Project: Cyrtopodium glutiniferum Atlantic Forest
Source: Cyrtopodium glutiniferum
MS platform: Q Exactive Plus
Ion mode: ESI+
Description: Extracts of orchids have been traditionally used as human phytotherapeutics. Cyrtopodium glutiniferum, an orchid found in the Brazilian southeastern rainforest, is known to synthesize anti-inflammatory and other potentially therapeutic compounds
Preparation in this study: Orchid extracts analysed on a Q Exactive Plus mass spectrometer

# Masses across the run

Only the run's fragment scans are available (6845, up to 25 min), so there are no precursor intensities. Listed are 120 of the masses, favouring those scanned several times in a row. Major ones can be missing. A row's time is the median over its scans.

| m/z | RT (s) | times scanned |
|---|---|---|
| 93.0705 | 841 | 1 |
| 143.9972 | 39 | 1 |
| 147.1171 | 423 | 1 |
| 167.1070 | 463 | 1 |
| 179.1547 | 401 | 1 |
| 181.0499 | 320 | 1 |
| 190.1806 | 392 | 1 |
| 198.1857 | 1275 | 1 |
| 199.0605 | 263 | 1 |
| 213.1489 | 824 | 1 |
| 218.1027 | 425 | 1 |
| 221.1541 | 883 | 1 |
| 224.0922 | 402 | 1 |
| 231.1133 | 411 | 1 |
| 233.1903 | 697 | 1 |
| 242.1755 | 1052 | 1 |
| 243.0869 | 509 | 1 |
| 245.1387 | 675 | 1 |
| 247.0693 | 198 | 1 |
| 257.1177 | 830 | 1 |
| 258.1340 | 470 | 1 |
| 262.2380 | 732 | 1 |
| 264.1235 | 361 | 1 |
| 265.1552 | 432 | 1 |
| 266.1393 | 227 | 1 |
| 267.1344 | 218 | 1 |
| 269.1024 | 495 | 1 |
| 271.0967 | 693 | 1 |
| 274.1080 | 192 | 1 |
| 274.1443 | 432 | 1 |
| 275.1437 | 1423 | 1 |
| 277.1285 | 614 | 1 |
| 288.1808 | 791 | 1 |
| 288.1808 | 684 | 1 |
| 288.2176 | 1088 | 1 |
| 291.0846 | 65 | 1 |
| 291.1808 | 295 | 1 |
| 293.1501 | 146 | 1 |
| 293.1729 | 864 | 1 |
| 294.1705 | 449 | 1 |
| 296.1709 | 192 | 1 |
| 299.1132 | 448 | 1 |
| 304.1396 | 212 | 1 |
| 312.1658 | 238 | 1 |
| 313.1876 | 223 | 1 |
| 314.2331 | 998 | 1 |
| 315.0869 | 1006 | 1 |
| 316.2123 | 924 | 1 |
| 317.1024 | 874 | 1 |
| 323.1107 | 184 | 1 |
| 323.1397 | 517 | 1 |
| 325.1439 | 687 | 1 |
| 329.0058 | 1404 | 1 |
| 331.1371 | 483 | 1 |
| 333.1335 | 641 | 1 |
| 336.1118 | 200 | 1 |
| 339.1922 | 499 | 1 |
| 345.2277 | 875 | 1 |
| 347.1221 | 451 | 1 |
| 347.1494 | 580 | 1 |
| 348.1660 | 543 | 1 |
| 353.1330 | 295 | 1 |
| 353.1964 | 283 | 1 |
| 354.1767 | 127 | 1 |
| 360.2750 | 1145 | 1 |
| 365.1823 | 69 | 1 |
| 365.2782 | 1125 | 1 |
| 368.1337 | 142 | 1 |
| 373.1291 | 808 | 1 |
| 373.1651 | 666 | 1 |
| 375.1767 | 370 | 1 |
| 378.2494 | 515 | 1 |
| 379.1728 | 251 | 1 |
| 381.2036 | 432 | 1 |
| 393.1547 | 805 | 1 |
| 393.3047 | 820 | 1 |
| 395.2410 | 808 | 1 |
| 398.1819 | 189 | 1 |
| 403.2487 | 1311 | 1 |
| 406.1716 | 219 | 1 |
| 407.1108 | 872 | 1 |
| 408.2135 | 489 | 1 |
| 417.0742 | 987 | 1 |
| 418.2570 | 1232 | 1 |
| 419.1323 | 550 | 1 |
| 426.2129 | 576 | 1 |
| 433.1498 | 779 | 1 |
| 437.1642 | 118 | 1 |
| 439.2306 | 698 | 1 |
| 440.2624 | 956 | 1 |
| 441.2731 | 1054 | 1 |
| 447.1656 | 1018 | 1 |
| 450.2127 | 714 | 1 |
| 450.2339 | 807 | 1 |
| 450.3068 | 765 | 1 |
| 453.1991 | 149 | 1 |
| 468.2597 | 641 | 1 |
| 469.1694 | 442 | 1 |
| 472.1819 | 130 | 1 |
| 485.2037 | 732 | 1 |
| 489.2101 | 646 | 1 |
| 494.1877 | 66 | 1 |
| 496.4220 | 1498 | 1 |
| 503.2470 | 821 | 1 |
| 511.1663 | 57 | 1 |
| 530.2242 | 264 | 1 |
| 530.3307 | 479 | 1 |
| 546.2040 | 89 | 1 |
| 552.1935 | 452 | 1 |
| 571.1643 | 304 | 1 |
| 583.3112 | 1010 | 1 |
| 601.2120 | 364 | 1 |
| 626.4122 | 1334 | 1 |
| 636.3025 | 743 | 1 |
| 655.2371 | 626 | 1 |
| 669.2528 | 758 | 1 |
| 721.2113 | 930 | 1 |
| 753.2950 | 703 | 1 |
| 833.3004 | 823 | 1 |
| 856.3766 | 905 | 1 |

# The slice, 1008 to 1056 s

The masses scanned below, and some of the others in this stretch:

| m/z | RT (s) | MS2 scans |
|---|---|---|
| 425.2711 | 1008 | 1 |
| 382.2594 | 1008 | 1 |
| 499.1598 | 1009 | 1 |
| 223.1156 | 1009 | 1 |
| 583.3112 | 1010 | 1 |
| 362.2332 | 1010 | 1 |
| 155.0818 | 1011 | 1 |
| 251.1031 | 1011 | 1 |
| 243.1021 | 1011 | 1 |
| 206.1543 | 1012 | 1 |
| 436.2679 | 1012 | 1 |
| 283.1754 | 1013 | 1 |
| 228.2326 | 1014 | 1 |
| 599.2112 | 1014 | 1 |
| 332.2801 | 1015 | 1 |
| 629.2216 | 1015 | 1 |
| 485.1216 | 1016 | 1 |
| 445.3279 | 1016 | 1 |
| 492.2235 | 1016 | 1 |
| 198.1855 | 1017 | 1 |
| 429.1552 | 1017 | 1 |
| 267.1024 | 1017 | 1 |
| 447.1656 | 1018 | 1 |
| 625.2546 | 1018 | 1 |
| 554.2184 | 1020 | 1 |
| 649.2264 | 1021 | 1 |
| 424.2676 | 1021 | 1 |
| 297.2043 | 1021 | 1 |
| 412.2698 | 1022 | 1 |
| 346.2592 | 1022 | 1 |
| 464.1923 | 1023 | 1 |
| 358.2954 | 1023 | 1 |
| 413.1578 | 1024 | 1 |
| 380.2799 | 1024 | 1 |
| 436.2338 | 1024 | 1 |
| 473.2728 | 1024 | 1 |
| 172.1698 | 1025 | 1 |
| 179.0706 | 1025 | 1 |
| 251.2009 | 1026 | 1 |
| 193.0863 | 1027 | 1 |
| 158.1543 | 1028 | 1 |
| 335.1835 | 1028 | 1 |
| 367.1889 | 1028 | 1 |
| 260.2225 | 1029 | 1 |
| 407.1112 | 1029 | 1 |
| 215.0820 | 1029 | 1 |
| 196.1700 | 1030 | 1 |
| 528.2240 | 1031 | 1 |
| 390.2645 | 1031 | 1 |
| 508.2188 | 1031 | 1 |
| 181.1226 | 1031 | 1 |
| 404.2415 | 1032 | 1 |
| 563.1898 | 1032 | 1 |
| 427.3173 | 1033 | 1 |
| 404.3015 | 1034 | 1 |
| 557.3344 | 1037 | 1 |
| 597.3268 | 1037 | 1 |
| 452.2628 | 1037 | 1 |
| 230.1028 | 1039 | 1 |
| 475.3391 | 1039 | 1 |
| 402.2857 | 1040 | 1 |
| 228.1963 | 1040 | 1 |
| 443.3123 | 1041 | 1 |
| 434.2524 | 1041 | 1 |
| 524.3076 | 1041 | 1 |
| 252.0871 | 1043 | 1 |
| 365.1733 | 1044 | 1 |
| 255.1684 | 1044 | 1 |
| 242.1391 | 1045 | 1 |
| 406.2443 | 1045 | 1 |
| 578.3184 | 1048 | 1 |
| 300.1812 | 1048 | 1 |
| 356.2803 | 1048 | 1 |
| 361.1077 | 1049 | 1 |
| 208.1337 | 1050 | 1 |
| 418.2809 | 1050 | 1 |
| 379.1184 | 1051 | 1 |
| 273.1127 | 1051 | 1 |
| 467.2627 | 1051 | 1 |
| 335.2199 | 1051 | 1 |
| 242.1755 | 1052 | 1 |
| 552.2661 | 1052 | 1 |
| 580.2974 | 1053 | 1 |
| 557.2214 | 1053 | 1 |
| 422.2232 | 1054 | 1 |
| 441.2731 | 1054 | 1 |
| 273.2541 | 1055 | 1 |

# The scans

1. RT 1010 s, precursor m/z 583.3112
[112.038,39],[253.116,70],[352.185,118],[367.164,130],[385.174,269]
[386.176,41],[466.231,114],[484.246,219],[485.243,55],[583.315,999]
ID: Ion C29H44N4NaO7+, likely [M+Na]+ of C29H44N4O7; structure open. (p = 0.96).
Peak formulas, by exact mass: 112.038 C3H7NNaO2+; 253.116 C7H17N4O6+; 352.185 C26H24O+•; 583.315 precursor

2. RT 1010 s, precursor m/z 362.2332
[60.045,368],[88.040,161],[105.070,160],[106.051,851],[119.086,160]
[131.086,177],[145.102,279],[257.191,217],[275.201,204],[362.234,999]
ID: The ion is C21H32NO4+. (p = 1.00).
Peak formulas, by exact mass: 60.045 C2H6NO+; 88.040 C3H6NO2+; 105.070 C8H9+; 106.051 C3H8NO3+; 119.086 C9H11+; 131.086 C10H11+; 145.102 C11H13+; 257.191 C18H25O+; 362.234 precursor

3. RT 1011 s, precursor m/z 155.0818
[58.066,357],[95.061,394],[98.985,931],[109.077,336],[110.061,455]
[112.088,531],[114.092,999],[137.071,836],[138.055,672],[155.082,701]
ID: The ion is C7H11N2O2+. (p = 0.99).
Peak formulas, by exact mass: 58.066 C3H8N+ (loss of C4H3NO2); 95.061 C5H7N2+ (loss of C2H4O2); 109.077 C6H9N2+ (loss of CH2O2); 110.061 C6H8NO+ (loss of CH3NO); 137.071 C7H9N2O+ (loss of H2O); 138.055 C7H8NO2+ (loss of NH3); 155.082 precursor

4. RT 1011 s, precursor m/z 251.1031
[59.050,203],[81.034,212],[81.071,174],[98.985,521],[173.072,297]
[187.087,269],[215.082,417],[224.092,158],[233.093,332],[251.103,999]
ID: Best ion formula, uncertain: C12H15N2O4+. (p = 0.55).
Structure candidates for C12H14N2O4 [M+H]+, most likely first: 2-(furan-2-yl)-5-(2S,3S,4-trihydroxybutyl)pyrazine, OCC(O)C(O)Cc1cnc(-c2ccco2)cn1 (0.10); 2-(furan-2-yl)-6-(2S,3S,4-trihydroxybutyl)pyrazine, OCC(O)C(O)Cc1cncc(-c2ccco2)n1 (0.10); something else (0.80)
Peak formulas, by exact mass: 59.050 C3H7O+; 81.034 C5H5O+; 81.071 C6H9+; 173.072 C10H9N2O+ (loss of C2H6O3); 187.087 C11H11N2O+ (loss of CH2O2 + H2O); 215.082 C12H11N2O2+ (loss of 2 H2O); 224.092 C11H14NO4+ (loss of HCN); 233.093 C12H13N2O3+ (loss of H2O); 251.103 precursor

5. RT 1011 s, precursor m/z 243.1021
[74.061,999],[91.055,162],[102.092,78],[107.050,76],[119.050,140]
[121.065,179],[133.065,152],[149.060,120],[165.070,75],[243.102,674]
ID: The ion is C15H15O3+. This scan alone may not settle the call.

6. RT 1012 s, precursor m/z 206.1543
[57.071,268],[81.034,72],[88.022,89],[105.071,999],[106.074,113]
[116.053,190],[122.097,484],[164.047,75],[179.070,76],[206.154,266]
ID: Ion C13H20NO+, likely [M+H]+ of C13H19NO; structure open. (p = 0.99).
Peak formulas, by exact mass: 57.071 C4H9+; 81.034 C5H5O+; 105.071 C8H9+; 122.097 C8H12N+ (loss of C5H8O); 206.154 precursor

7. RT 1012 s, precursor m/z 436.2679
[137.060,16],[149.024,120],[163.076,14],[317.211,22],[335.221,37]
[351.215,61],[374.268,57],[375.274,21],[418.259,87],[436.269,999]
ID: Ion C22H39NNaO6+, likely [M+Na]+ of C22H39NO6; structure open. (p = 0.95).
Peak formulas, by exact mass: 137.060 C8H9O2+; 149.024 C8H5O3+; 163.076 C10H11O2+; 317.211 C18H30NaO3+; 335.221 C18H32NaO4+; 351.215 C18H32NaO5+ (loss of C4H7NO); 374.268 C21H37NNaO3+ (loss of CH2O3); 418.259 C22H37NNaO5+ (loss of H2O); 436.269 precursor

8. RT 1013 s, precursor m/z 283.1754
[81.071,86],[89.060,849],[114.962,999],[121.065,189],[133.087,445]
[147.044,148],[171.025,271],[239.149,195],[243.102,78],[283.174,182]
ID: Best ion formula, uncertain: C12H27O7+. (p = 0.87).
Peak formulas, by exact mass: 81.071 C6H9+; 89.060 C4H9O2+; 121.065 C8H9O+; 133.087 C6H13O3+; 239.149 C10H23O6+ (loss of C2H4O); 283.174 precursor

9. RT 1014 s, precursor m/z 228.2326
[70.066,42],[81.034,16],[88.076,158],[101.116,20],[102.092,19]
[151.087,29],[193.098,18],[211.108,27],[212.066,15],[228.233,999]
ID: Ion C14H30NO+, likely [M+H]+ of C14H29NO; structure open. (p = 0.78).
Peak formulas, by exact mass: 70.066 C4H8N+; 88.076 C4H10NO+; 102.092 C5H12NO+; 228.233 precursor

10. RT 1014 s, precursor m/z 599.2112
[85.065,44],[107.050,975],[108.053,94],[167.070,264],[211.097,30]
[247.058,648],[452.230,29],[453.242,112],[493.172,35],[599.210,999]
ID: Best ion formula, uncertain: C29H36NaO12+. (p = 0.84).
Peak formulas, by exact mass: 85.065 C5H9O+; 107.050 C7H7O+; 167.070 C9H11O3+; 247.058 C11H12NaO5+; 599.210 precursor

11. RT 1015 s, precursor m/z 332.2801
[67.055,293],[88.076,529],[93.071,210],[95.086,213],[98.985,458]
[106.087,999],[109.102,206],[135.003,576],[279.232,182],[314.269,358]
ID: The ion is C18H38NO4+. (p = 0.99).
Peak formulas, by exact mass: 67.055 C5H7+; 88.076 C4H10NO+; 93.071 C7H9+; 95.086 C7H11+; 106.087 C4H12NO2+; 109.102 C8H13+; 279.232 C18H31O2+ (loss of 2 H2O + NH3)

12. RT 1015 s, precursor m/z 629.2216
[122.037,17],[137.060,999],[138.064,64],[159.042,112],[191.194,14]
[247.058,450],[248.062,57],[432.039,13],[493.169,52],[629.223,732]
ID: Ion C30H38NaO13+, likely [M+Na]+ of C30H38O13; structure open. (p = 0.98).
Peak formulas, by exact mass: 137.060 C8H9O2+; 159.042 C8H8NaO2+; 247.058 C11H12NaO5+; 493.169 C22H30NaO11+; 629.223 precursor

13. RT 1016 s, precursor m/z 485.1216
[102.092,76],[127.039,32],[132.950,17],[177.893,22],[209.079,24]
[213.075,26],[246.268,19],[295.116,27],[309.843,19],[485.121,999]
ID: The ion is C23H26KO9+. Another ion of the same compound would help confirm this.

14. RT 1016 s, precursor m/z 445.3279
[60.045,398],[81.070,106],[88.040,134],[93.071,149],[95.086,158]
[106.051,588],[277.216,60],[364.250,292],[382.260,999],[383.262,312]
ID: Best ion formula, uncertain: C23H45N2O6+. (p = 0.64).
Peak formulas, by exact mass: 60.045 C2H6NO+; 81.070 C6H9+; 88.040 C3H6NO2+; 93.071 C7H9+; 95.086 C7H11+; 106.051 C3H8NO3+; 364.250 C21H34NO4+; 382.260 C21H36NO5+

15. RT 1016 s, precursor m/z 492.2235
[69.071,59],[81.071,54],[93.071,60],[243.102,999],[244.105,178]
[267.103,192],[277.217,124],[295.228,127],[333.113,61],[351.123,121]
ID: Fragments with one fitting formula: 93.071 C7H9+, 81.071 C6H9+, 69.071 C5H9+.

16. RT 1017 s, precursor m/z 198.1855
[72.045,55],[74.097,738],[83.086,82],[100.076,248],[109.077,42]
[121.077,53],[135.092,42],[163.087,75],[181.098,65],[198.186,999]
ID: The ion is C12H24NO+. (p = 0.94).
Peak formulas, by exact mass: 72.045 C3H6NO+; 74.097 C4H12N+; 83.086 C6H11+; 100.076 C5H10NO+ (loss of C7H14); 198.186 precursor

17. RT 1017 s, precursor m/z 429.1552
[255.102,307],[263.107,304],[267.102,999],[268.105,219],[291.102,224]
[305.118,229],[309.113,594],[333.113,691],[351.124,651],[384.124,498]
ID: The ion is C23H25O8+. (p = 0.94).
Peak formulas, by exact mass: 255.102 C16H15O3+; 267.102 C17H15O3+; 305.118 C20H17O3+; 309.113 C19H17O4+; 333.113 C21H17O4+; 351.124 C21H19O5+ (loss of C2H6O3)

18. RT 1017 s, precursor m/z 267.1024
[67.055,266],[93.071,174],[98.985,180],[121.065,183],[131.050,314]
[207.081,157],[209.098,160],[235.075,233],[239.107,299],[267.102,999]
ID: The ion is C17H15O3+. (p = 0.98).
Peak formulas, by exact mass: 67.055 C5H7+; 93.071 C7H9+; 121.065 C8H9O+; 131.050 C9H7O+; 207.081 C15H11O+ (loss of C2H4O2); 209.098 C15H13O+ (loss of C2H2O2); 239.107 C16H15O2+ (loss of CO); 267.102 precursor

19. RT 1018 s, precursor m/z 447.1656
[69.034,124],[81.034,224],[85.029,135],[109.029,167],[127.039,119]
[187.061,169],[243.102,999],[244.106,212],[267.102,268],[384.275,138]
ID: Ion C23H27O9+, likely [M+H]+ of C23H26O9; structure open. (p = 0.99).
Peak formulas, by exact mass: 69.034 C4H5O+; 81.034 C5H5O+; 85.029 C4H5O2+; 109.029 C6H5O2+; 127.039 C6H7O3+; 187.061 C8H11O5+; 243.102 C15H15O3+; 267.102 C17H15O3+

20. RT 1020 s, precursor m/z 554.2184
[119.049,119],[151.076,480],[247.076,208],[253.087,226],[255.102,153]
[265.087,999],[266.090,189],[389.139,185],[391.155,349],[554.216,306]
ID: Best ion formula, uncertain: C33H32NO7+. The call may need more than this one scan. (p = 0.55).
Peak formulas, by exact mass: 119.049 C8H7O+; 151.076 C9H11O2+; 247.076 C17H11O2+; 253.087 C16H13O3+; 265.087 C17H13O3+; 554.216 precursor

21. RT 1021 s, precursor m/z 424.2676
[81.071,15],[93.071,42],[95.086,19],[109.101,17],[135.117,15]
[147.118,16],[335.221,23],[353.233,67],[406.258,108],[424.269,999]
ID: Ion C21H39NNaO6+, likely [M+Na]+ of C21H39NO6; structure open. (p = 0.94).
Peak formulas, by exact mass: 81.071 C6H9+; 93.071 C7H9+; 95.086 C7H11+; 109.101 C8H13+; 135.117 C10H15+; 147.118 C11H15+; 335.221 C18H32NaO4+ (loss of C3H7NO2); 353.233 C18H34NaO5+ (loss of C3H5NO); 406.258 C21H37NNaO5+ (loss of H2O); 424.269 precursor

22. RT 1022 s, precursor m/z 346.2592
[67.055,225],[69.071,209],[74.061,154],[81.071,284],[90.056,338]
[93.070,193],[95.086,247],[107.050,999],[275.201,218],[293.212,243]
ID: The ion is C18H36NO5+. (p = 1.00). Likely class: Fatty Acyls.
Peak formulas, by exact mass: 67.055 C5H7+; 69.071 C5H9+; 74.061 C3H8NO+; 81.071 C6H9+; 90.056 C3H8NO2+; 93.070 C7H9+; 95.086 C7H11+; 107.050 C7H7O+; 293.212 C18H29O3+ (loss of 2 H2O + NH3)

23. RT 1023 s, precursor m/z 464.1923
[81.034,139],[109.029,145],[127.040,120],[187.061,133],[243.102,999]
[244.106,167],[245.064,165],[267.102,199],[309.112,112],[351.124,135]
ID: Elutes with scan 19, and the two masses fit one molecule, C23H26O9, as [M+H]+ there and [M+NH4]+ here. So this ion is probably C23H30NO9+.
Peak formulas, by exact mass: 81.034 C5H5O+; 109.029 C6H5O2+; 127.040 C6H7O3+; 187.061 C8H11O5+; 243.102 C15H15O3+; 267.102 C17H15O3+; 351.124 C21H19O5+

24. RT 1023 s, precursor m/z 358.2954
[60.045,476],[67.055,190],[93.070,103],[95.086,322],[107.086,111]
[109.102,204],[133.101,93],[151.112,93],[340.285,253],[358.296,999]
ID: Best ion formula, uncertain: C20H40NO4+. (p = 0.81).
Peak formulas, by exact mass: 60.045 C2H6NO+; 67.055 C5H7+; 93.070 C7H9+; 95.086 C7H11+; 107.086 C8H11+; 109.102 C8H13+; 133.101 C10H13+; 151.112 C10H15O+; 358.296 precursor

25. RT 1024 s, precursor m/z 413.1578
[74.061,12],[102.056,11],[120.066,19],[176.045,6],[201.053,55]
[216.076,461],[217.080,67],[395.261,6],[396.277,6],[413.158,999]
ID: Ion C21H26NaO7+, likely [M+Na]+ of C21H26O7; structure open. (p = 0.97).
Structure candidates for C21H26O7 [M+Na]+, most likely first: C=CCc1cc(OC)c(OC(CO)C(O)c2ccc(O)c(OC)c2)c(OC)c1 (in silico) (0.07); C=CCc1cc(OC)c(OC(C)C(O)c2cc(O)c(O)c(OC)c2)c(OC)c1 (in silico) (0.06); something else (0.87)
Peak formulas, by exact mass: 201.053 C10H10NaO3+; 216.076 C11H13NaO3+•; 413.158 precursor

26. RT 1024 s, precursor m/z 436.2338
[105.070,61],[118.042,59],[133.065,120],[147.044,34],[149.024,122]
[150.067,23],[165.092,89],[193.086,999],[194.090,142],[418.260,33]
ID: Ion C23H34NO7+, likely [M+NH4]+ of C23H30O7; structure open. (p = 1.00).
Structure candidates for C23H30O7 [M+NH4]+, most likely first: C=CCc1cc(OC)c(OC(C)C(O)c2cc(OC)c(OC)c(OC)c2)c(OC)c1 (0.25); C=CCc1cc(OC)c(OC(C)C(OC)c2cc(OC)c(O)c(OC)c2)c(OC)c1 (in silico) (0.09); something else (0.66)
Peak formulas, by exact mass: 105.070 C8H9+; 133.065 C9H9O+; 149.024 C8H5O3+; 165.092 C10H13O2+; 193.086 C11H13O3+

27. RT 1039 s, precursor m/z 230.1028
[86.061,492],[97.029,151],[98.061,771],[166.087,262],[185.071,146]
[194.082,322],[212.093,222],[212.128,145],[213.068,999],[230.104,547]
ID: The ion is C10H16NO5+. (p = 0.99).
Peak formulas, by exact mass: 86.061 C4H8NO+; 97.029 C5H5O2+; 98.061 C5H8NO+; 166.087 C9H12NO2+ (loss of CH2O2 + H2O); 194.082 C10H12NO3+ (loss of 2 H2O); 212.093 C10H14NO4+ (loss of H2O); 230.104 precursor

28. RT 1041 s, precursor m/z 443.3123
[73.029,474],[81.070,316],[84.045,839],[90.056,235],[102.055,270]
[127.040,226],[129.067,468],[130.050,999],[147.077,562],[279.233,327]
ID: Ion C23H43N2O6+, likely [M+H]+ of C23H42N2O6; structure open. (p = 0.89).
Peak formulas, by exact mass: 73.029 C3H5O2+; 81.070 C6H9+; 84.045 C4H6NO+; 90.056 C3H8NO2+; 102.055 C4H8NO2+; 127.040 C6H7O3+; 129.067 C5H9N2O2+; 130.050 C5H8NO3+; 147.077 C5H11N2O3+; 279.233 C18H31O2+

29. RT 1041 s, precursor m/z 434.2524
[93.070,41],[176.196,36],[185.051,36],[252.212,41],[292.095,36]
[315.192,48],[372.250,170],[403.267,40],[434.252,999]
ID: The ion is C22H37NNaO6+. This scan alone may not settle the call.

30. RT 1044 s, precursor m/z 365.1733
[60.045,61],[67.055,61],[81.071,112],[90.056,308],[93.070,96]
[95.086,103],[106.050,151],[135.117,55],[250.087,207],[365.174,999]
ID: Best ion formula, uncertain: C18H30KO5+. Another ion of the same compound would help confirm this.

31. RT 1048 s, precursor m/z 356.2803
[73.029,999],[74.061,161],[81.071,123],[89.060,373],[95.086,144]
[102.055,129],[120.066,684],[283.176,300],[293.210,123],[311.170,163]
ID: Probably FA 17:1 amide of serine, C20H37NO4, as [M+H]+. (p = 0.72).
Peak formulas, by exact mass: 73.029 C3H5O2+; 74.061 C3H8NO+; 81.071 C6H9+; 95.086 C7H11+; 102.055 C4H8NO2+; 120.066 C4H10NO3+

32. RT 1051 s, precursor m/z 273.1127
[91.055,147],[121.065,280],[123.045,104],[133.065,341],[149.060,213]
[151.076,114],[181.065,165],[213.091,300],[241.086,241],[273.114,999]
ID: Ion C16H17O4+, likely [M+H]+ of C16H16O4; structure open. (p = 0.94). Likely class: Stilbenes.
Peak formulas, by exact mass: 91.055 C7H7+; 121.065 C8H9O+; 123.045 C7H7O2+; 133.065 C9H9O+; 149.060 C9H9O2+; 151.076 C9H11O2+; 213.091 C14H13O2+ (loss of C2H4O2); 241.086 C15H13O3+ (loss of CH4O); 273.114 precursor

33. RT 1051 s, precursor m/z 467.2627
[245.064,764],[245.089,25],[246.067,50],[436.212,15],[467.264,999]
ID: The ion is C23H40NaO8+. (p = 0.93).
Peak formulas, by exact mass: 245.064 C8H14NaO7+; 467.264 precursor

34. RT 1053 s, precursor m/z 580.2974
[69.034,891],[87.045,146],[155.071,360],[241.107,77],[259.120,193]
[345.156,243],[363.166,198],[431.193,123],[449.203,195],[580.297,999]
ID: Ion C26H46NO13+, likely [M+NH4]+ of C26H42O13; structure open. (p = 0.92). Likely class: Carboxylic acids and derivatives.
Structure candidates for C26H42O13 [M+NH4]+, most likely first: CCOC(=O)CC(C)OC(=O)CC(C)OC(=O)CC(C)OC(=O)CC(C)OC(=O)CC(C)OC(=O)CC(C)O (in silico) (0.22); something else (0.78)
Peak formulas, by exact mass: 69.034 C4H5O+; 87.045 C4H7O2+; 155.071 C8H11O3+; 345.156 C16H25O8+; 363.166 C16H27O9+; 431.193 C20H31O10+; 449.203 C20H33O11+; 580.297 precursor

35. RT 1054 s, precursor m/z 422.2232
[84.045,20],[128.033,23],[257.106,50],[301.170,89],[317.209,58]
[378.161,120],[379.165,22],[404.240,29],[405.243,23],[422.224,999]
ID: Fragments with one fitting formula: 84.045 C4H6NO+.

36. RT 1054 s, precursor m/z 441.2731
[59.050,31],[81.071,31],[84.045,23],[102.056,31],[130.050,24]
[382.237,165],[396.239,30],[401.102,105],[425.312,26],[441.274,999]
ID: Fragments with one fitting formula: 102.056 C4H8NO2+, 84.045 C4H6NO+, 81.071 C6H9+.

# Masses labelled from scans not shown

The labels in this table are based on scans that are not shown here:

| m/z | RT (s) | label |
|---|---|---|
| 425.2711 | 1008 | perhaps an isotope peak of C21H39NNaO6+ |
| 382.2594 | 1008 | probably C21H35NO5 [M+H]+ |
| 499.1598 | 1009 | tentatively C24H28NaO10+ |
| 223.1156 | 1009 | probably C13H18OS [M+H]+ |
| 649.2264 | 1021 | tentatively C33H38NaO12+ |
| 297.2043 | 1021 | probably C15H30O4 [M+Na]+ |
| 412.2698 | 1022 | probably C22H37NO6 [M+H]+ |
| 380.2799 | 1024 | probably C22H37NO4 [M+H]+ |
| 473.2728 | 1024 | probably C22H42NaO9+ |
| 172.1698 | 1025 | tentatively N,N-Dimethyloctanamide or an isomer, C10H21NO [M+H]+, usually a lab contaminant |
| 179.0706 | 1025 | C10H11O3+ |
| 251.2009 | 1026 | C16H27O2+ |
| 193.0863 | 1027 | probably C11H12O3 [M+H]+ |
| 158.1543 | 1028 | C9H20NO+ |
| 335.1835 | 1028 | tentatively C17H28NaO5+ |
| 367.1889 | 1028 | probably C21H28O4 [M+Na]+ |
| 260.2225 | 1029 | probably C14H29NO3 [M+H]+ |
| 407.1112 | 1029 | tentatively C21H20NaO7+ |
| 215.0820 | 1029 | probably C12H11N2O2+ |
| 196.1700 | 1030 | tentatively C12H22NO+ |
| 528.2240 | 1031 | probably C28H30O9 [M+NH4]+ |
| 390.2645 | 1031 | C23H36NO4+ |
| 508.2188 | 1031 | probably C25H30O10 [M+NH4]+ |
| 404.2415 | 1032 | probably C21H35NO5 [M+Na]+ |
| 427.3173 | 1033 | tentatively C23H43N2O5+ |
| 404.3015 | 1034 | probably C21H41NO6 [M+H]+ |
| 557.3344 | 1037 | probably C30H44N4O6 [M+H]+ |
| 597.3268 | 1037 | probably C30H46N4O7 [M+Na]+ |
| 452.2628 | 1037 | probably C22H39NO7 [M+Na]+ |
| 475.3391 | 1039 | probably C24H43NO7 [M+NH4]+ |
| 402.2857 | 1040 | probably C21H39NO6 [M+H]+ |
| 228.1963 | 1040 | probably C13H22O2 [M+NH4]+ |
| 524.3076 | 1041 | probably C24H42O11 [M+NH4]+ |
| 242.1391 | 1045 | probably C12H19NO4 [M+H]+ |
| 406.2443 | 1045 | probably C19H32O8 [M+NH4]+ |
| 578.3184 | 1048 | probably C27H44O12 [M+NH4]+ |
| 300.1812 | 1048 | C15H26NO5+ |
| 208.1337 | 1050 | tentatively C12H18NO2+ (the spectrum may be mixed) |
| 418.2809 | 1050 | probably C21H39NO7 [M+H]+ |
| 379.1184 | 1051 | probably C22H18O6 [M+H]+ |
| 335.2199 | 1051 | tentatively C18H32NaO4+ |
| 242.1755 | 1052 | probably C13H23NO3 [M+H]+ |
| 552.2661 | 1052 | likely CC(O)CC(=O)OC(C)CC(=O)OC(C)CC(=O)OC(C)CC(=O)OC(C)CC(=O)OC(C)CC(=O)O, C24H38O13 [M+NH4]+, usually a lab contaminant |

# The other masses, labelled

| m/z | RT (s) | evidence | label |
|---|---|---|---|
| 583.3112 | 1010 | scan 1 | probably C29H44N4O7 [M+Na]+ |
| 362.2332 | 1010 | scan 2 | C21H32NO4+ |
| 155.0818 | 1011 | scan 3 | C7H11N2O2+ |
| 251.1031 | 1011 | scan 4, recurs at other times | tentatively C12H15N2O4+ (perhaps background, or a peak's tail) |
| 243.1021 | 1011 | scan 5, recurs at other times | probably C15H15O3+ (perhaps background, or a peak's tail) |
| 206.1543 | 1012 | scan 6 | probably C13H19NO [M+H]+ |
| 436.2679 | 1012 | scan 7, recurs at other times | probably C22H39NO6 [M+Na]+ (perhaps background, or a peak's tail) |
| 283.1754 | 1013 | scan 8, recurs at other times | tentatively C12H27O7+ (perhaps background, or a peak's tail) |
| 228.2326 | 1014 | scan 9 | probably C14H29NO [M+H]+ |
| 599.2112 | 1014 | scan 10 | tentatively C29H36NaO12+ |
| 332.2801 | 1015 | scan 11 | C18H38NO4+ |
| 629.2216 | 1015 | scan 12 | probably C30H38O13 [M+Na]+ |
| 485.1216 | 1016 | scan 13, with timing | probably [M+K]+ of the molecule that gives 447.1656 (C23H26O9) |
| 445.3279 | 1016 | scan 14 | tentatively C23H45N2O6+ |
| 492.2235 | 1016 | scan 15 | no label |
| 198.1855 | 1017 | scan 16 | C12H24NO+ |
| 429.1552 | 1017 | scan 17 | C23H25O8+ |
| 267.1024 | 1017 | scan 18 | C17H15O3+ |
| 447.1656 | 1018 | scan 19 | probably C23H26O9 [M+H]+ |
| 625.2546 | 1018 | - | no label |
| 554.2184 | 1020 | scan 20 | tentatively C33H32NO7+ |
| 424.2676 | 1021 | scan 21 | probably C21H39NO6 [M+Na]+ |
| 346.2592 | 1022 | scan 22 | C18H36NO5+ |
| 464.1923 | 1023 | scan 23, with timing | probably [M+NH4]+ of the molecule that gives 447.1656 (C23H26O9) |
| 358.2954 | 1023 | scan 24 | tentatively C20H40NO4+ |
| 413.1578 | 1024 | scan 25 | probably C21H26O7 [M+Na]+ |
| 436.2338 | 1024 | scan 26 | probably C23H30O7 [M+NH4]+ |
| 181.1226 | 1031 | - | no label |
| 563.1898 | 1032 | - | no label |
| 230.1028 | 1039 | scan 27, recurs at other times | C10H16NO5+ (perhaps background, or a peak's tail) |
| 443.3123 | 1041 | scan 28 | probably C23H42N2O6 [M+H]+ |
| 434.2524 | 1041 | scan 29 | probably C22H37NNaO6+ |
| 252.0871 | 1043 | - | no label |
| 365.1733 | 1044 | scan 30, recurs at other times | tentatively C18H30KO5+ (perhaps background, or a peak's tail) |
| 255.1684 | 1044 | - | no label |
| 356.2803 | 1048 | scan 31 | likely FA 17:1 amide of serine, C20H37NO4 [M+H]+ |
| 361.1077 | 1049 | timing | probably [M+H-H2O]+ of the molecule that gives 379.1184 (C22H18O6) |
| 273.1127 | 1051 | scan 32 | probably C16H16O4 [M+H]+ |
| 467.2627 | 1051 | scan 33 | C23H40NaO8+ |
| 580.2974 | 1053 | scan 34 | probably C26H42O13 [M+NH4]+ |
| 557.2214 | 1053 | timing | probably [M+Na]+ of the molecule that gives 552.2661 (C24H38O13), usually a lab contaminant |
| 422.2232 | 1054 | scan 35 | no label |
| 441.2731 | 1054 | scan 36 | no label |
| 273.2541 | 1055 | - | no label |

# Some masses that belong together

- At 1018 s, 3 masses probably come from one molecule, C23H26O9: 447.1656 [M+H]+, 464.1923 [M+NH4]+ and 485.1216 [M+K]+.
- At 1051 s, 2 masses probably come from one molecule, C22H18O6: 379.1184 [M+H]+ and 361.1077 [M+H-H2O]+.
- At 1052 s, 2 masses probably come from one molecule, likely CC(O)CC(=O)OC(C)CC(=O)OC(C)CC(=O)OC(C)CC(=O)OC(C)CC(=O)OC(C)CC(=O)O (C24H38O13), usually a lab contaminant: 552.2661 [M+NH4]+ and 557.2214 [M+Na]+.